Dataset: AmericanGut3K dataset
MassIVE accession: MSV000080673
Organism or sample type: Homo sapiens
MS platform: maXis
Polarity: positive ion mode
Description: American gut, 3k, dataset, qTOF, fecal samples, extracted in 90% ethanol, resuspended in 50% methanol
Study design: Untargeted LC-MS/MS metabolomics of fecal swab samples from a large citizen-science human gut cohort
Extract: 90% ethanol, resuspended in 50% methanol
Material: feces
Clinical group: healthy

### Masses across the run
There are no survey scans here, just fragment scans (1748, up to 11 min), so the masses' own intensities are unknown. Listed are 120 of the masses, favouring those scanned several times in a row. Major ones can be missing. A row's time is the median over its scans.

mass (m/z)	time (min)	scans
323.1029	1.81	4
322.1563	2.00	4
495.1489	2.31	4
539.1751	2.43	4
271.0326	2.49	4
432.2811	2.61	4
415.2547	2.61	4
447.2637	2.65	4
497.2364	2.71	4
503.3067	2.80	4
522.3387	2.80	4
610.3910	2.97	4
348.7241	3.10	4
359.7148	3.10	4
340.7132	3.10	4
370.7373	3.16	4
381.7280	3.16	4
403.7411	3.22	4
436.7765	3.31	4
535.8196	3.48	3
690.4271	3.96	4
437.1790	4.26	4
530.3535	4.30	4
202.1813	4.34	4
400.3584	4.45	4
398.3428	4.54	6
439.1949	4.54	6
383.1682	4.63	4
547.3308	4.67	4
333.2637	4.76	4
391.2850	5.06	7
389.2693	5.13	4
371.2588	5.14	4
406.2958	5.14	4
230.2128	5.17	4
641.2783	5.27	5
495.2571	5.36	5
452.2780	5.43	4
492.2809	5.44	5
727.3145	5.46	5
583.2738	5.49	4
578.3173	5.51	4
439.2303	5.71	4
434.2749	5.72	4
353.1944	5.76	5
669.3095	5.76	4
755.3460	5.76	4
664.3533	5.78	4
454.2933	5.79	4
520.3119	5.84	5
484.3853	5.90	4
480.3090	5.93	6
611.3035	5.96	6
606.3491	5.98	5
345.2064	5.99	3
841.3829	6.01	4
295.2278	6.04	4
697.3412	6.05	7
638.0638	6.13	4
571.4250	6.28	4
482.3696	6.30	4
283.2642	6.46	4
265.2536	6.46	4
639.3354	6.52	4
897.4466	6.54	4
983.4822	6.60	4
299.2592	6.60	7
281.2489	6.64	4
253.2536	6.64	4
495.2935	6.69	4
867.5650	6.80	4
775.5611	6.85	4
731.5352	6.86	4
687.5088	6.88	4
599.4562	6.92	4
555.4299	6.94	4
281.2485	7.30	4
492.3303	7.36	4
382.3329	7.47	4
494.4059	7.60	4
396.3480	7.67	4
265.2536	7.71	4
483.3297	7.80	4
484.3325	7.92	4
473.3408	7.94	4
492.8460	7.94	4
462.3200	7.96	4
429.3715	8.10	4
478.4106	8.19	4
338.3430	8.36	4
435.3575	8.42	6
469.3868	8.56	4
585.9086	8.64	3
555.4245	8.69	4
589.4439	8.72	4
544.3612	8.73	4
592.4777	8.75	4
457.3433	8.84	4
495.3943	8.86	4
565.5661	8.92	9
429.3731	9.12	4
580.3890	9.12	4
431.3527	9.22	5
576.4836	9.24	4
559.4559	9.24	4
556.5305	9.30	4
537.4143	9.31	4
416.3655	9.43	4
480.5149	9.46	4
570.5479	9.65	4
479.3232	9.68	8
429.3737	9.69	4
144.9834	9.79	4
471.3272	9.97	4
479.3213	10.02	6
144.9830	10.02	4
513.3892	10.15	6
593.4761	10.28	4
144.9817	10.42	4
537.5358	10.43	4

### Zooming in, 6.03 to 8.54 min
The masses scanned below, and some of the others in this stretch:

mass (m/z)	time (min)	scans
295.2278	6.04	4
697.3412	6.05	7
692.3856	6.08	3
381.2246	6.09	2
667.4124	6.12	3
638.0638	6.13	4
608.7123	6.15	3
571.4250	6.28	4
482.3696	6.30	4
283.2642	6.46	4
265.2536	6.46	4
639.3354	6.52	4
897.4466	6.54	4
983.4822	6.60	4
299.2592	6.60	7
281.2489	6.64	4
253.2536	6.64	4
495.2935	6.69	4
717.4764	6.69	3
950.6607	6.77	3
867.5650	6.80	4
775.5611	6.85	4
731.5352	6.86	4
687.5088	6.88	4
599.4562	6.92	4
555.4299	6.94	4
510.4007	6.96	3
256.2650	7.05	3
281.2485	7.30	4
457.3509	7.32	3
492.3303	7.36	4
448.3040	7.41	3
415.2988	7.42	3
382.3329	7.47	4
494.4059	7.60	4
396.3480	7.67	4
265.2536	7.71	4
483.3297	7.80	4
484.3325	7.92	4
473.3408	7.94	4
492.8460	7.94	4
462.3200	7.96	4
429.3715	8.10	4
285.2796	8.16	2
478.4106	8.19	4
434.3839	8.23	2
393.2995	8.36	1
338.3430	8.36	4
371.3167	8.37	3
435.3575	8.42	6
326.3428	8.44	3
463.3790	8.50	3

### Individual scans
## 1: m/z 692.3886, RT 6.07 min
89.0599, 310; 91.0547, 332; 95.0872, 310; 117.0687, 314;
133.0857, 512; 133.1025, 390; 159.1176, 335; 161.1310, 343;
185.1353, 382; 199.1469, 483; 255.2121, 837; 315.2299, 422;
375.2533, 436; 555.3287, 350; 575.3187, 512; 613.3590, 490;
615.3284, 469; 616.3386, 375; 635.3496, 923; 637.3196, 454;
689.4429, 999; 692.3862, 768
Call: Tentative composition C33H58NO14+. This scan alone may not settle the call.

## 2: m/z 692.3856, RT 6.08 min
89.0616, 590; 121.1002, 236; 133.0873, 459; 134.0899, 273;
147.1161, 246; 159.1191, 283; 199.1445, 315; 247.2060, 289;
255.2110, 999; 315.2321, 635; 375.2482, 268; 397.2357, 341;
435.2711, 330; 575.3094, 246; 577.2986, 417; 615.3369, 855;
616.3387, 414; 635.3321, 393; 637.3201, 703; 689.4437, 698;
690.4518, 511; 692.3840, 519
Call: Tentative composition C33H58NO14+.

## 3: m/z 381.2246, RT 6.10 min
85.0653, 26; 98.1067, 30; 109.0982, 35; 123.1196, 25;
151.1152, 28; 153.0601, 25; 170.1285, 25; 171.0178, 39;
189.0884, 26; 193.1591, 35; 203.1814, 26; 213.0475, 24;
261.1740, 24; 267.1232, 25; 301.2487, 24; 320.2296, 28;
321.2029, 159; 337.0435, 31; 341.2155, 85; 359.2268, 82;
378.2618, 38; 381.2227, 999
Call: Tentative composition C19H34NaO6+. This scan alone may not settle the call.

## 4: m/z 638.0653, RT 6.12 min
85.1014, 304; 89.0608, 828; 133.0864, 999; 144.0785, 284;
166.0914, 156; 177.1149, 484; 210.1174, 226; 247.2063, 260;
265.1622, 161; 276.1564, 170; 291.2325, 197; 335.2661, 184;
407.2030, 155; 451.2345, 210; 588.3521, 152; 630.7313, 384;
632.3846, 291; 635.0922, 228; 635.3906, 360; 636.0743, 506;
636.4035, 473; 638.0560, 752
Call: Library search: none. No formula scored well. Fragments with one fitting formula: 85.1014 C6H13+.

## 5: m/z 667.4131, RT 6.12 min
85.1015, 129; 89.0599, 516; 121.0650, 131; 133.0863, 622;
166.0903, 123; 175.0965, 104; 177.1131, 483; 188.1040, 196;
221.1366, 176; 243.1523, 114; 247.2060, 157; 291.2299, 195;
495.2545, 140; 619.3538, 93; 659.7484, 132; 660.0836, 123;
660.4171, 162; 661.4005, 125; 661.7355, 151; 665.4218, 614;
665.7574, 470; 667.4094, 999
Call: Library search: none. No formula scored well. Fragments with one fitting formula: 121.0650 C8H9O+, 89.0599 C4H9O2+, 85.1015 C6H13+. Often a marker: 89.0599 (polyethylene glycol unit); isomers are possible.

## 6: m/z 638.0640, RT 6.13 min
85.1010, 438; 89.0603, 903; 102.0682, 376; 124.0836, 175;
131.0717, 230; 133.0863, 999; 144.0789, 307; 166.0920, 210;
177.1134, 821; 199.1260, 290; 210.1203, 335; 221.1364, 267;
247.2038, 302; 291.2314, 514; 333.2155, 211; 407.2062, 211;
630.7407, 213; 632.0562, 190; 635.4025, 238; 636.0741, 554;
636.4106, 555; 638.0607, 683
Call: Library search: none. No formula scored well. Fragments with one fitting formula: 89.0603 C4H9O2+, 85.1010 C6H13+. Often a marker: 89.0603 (polyethylene glycol unit); isomers are possible.

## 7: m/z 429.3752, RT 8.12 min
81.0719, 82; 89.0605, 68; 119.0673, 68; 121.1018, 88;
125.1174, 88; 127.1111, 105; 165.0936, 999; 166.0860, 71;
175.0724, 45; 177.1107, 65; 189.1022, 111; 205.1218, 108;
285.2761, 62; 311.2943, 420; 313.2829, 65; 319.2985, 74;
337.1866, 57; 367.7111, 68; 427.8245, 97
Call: Tentative composition C29H49O2+. This scan alone may not settle the call. Much of the strong signal is not assigned to this ion.

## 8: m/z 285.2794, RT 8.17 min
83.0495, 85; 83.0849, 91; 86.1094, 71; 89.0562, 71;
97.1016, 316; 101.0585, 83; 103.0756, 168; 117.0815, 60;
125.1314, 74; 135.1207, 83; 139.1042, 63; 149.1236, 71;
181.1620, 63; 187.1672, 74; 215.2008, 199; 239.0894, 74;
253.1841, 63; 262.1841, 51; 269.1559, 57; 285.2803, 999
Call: C18H37O2+; most likely C18H36O2 as [M+H]+. No structure assigned. Estimated probability 0.86.
Ranked candidates for C18H36O2 [M+H]+:
- stearic acid, CCCCCCCCCCCCCCCCCC(=O)O 0.29
- Palmityl acetate, CCCCCCCCCCCCCCCCOC(C)=O 0.08
- pentyl tridecanoate, CCCCCCCCCCCCC(=O)OCCCCC 0.06
- octadec-9-ene-1,17-diol, CC(O)CCCCCCC=CCCCCCCCCO 0.03
- something else 0.54
Annotated peaks:
- 285.2803 = C18H37O2+ precursor
- 215.2008 = C13H27O2+ (loss of C5H10)
- 125.1314 = C9H17+
- 103.0756 = C5H11O2+
- 101.0585 = C5H9O2+
- 97.1016 = C7H13+
- 83.0849 = C6H11+
- 83.0495 = C5H7O+

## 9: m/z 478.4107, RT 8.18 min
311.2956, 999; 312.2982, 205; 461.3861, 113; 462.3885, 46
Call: Composition C26H56NO6+; not identified further. Much of the strong signal is not assigned to this ion.

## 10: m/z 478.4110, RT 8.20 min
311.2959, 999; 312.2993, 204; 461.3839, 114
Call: Composition C26H56NO6+; not identified further. Much of the strong signal is not assigned to this ion.

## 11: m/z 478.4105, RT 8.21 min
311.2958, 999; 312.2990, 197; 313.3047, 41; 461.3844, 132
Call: Composition C26H56NO6+; not identified further. Much of the strong signal is not assigned to this ion.

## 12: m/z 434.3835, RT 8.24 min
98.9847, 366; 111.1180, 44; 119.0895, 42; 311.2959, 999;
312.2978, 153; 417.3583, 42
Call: Composition C24H52NO5+; not identified further. Much of the strong signal is not assigned to this ion.

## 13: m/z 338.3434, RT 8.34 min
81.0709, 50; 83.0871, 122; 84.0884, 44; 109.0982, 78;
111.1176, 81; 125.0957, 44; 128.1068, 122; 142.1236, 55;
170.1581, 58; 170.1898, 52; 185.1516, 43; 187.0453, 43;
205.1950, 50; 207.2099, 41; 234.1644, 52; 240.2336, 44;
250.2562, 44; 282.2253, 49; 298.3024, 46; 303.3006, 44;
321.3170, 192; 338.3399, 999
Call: Composition C22H44NO+; not identified further. This scan alone may not settle the call.

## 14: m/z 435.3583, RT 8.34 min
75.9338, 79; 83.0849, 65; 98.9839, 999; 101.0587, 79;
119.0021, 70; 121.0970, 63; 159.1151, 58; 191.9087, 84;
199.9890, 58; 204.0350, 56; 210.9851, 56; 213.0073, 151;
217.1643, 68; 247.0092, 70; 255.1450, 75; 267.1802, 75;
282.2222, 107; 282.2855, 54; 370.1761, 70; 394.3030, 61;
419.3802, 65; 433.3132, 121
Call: [M+H]+ of C24H51O4P; a weak lead is Tris(2-ethylhexyl)phosphate, CCCCC(CC)COP(=O)(OCC(CC)CCCC)OCC(CC)CCCC or something close to it. Estimated probability 0.56.
Ranked candidates for C24H51O4P [M+H]+:
- Tris(2-ethylhexyl)phosphate, CCCCC(CC)COP(=O)(OCC(CC)CCCC)OCC(CC)CCCC 0.35
- something else 0.65
Annotated peaks:
- 98.9839 = H4O4P+
- 83.0849 = C6H11+

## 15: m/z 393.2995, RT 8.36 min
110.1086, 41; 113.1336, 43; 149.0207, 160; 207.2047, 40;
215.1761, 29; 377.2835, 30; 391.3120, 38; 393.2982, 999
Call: [M+Na]+ of C22H42O4; best candidate, uncertain: Di(2-ethylhexyl) adipate, CCCCC(CC)COC(=O)CCCCC(=O)OCC(CC)CCCC. This scan alone may not settle the call. Estimated probability 0.64.
Ranked candidates for C22H42O4 [M+Na]+:
- Di(2-ethylhexyl) adipate, CCCCC(CC)COC(=O)CCCCC(=O)OCC(CC)CCCC 0.64
- something else 0.36

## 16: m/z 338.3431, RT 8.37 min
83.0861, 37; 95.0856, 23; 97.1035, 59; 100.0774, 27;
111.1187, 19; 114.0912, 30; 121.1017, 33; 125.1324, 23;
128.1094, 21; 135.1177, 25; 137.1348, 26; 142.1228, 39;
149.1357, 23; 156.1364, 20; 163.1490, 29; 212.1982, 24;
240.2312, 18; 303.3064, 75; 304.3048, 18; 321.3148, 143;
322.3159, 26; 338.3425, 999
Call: Composition C22H44NO+; not identified further. This scan alone may not settle the call.

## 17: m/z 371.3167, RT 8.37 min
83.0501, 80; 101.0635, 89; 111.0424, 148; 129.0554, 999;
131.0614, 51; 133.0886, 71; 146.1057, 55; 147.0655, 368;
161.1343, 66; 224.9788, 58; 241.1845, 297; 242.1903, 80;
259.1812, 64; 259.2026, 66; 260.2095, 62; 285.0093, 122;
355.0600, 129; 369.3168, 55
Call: Appears at about the same time as scan 15, and together they fit one molecule, C22H42O4, as [M+Na]+ there and [M+H]+ here. That would make the ion C22H43O4+.

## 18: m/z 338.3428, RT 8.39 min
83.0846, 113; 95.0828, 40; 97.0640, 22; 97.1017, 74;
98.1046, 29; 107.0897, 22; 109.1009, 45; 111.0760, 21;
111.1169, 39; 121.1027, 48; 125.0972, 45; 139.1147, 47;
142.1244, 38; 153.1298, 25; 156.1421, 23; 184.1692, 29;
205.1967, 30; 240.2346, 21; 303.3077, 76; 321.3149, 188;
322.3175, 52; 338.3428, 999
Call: C22H44NO+; most likely C22H43NO as [M+H]+. No structure assigned.

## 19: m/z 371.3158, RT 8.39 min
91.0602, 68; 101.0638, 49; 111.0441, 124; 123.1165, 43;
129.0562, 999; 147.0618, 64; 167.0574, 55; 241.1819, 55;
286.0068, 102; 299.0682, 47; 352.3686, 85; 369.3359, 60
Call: Comes out with scan 15, and the two masses fit one molecule, C22H42O4, as [M+Na]+ there and [M+H]+ here. So this ion is probably C22H43O4+.

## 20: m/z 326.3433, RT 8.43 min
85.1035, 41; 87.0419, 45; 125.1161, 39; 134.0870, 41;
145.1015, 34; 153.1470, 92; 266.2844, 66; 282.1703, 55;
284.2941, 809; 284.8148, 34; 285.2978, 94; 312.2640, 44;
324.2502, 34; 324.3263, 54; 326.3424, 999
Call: Composition C21H44NO+; not identified further. This scan alone may not settle the call. Estimated probability 0.91.
Ranked candidates for C21H43NO [M+H]+:
- N-propan-2-yloctadecanamide, CCCCCCCCCCCCCCCCCC(=O)NC(C)C 0.10
- 16-methyl-N-propan-2-ylheptadecanamide, CC(C)CCCCCCCCCCCCCCC(=O)NC(C)C 0.05
- something else 0.85
Annotated peaks:
- 326.3424 = C21H44NO+ precursor
- 284.2941 = C18H38NO+ (loss of C3H6)
- 266.2844 = C18H36N+ (loss of C3H8O)

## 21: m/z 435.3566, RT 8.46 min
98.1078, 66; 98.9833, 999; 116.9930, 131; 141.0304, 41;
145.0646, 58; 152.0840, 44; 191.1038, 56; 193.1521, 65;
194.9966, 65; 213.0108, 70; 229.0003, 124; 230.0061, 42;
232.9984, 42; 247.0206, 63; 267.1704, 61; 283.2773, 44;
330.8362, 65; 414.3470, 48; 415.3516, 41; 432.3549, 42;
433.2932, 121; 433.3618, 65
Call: [M+H]+ of C24H51O4P; best candidate, uncertain: Tris(2-ethylhexyl)phosphate, CCCCC(CC)COP(=O)(OCC(CC)CCCC)OCC(CC)CCCC. Estimated probability 0.62.
Ranked candidates for C24H51O4P [M+H]+:
- Tris(2-ethylhexyl)phosphate, CCCCC(CC)COP(=O)(OCC(CC)CCCC)OCC(CC)CCCC 0.62
- dodecyl dihexyl phosphate, CCCCCCCCCCCCOP(=O)(OCCCCCC)OCCCCCC 0.08
- trioctyl phosphate, CCCCCCCCOP(=O)(OCCCCCCCC)OCCCCCCCC 0.06
- didodecyl hydrogen phosphate, CCCCCCCCCCCCOP(=O)(O)OCCCCCCCCCCCC 0.03
- something else 0.21
Annotated peaks:
- 267.1704 = C12H28O4P+
- 141.0304 = C3H10O4P+
- 98.9833 = H4O4P+

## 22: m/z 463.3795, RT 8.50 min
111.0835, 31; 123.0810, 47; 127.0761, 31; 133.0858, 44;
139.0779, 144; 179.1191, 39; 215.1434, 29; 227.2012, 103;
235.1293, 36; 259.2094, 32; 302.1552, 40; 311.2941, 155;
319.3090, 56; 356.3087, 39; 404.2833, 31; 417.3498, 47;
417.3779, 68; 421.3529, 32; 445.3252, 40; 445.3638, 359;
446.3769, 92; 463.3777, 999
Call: Tentative composition C29H51O4+. Estimated probability 0.59.
Annotated peaks:
- 463.3777 = C29H51O4+ precursor
- 446.3769 = C29H50O3+•
- 445.3638 = C29H49O3+ (loss of H2O)
- 356.3087 = C25H40O+•
- 311.2941 = C20H39O2+
- 227.2012 = C14H27O2+
- 215.1434 = C15H19O+
- 127.0761 = C7H11O2+
- 123.0810 = C8H11O+

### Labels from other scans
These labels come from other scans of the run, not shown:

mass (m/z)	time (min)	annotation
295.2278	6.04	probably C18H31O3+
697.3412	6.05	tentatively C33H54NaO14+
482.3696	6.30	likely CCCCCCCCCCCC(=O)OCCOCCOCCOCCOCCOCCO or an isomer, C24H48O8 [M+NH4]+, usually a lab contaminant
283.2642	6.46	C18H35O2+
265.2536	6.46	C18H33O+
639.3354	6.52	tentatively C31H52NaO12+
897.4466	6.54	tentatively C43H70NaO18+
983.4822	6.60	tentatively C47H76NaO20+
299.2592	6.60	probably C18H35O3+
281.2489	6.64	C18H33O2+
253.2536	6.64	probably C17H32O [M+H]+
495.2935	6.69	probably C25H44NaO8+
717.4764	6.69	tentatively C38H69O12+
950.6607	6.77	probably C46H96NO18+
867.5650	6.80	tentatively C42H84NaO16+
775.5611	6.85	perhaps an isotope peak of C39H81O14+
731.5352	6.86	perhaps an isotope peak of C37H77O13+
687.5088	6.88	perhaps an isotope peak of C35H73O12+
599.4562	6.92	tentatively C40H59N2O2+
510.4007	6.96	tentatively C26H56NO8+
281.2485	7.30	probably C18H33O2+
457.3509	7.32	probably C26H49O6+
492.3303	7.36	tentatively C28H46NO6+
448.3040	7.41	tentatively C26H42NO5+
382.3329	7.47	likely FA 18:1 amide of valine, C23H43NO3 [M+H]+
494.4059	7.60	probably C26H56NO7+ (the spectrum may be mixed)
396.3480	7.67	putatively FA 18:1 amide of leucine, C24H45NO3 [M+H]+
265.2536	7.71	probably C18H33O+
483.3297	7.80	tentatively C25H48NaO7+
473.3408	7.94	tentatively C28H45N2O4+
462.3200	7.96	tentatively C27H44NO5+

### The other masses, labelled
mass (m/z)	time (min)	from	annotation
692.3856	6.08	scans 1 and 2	tentatively C33H58NO14+
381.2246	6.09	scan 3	tentatively C19H34NaO6+
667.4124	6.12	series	probably an ethoxylated polymer, in a series 44.026 Da apart in neutral mass
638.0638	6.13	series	probably an ethoxylated polymer, in a series 44.026 Da apart in neutral mass
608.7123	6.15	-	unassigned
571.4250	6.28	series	probably an ethoxylated polymer, in a series 44.026 Da apart in neutral mass
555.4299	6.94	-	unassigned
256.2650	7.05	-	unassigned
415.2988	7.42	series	probably an ethoxylated polymer, in a series 44.026 Da apart in neutral mass
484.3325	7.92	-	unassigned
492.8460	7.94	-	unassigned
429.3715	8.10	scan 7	tentatively C29H49O2+ (the spectrum may be mixed)
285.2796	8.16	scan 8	probably C18H36O2 [M+H]+
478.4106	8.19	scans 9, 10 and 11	probably C26H56NO6+ (the spectrum may be mixed)
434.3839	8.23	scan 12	probably C24H52NO5+ (the spectrum may be mixed)
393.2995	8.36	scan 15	tentatively Di(2-ethylhexyl) adipate, C22H42O4 [M+Na]+, usually a lab contaminant
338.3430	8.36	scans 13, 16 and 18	probably C22H43NO [M+H]+
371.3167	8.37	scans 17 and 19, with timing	probably [M+H]+ of the molecule that gives 393.2995 (tentatively Di(2-ethylhexyl) adipate), usually a lab contaminant
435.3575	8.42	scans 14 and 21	tentatively Tris(2-ethylhexyl)phosphate or an isomer, C24H51O4P [M+H]+, usually a lab contaminant
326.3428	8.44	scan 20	probably C21H44NO+
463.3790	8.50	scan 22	tentatively C29H51O4+

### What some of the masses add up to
- At 8.36 min, 2 masses probably come from one molecule, tentatively Di(2-ethylhexyl) adipate (C22H42O4), usually a lab contaminant: 393.2995 [M+Na]+ and 371.3167 [M+H]+.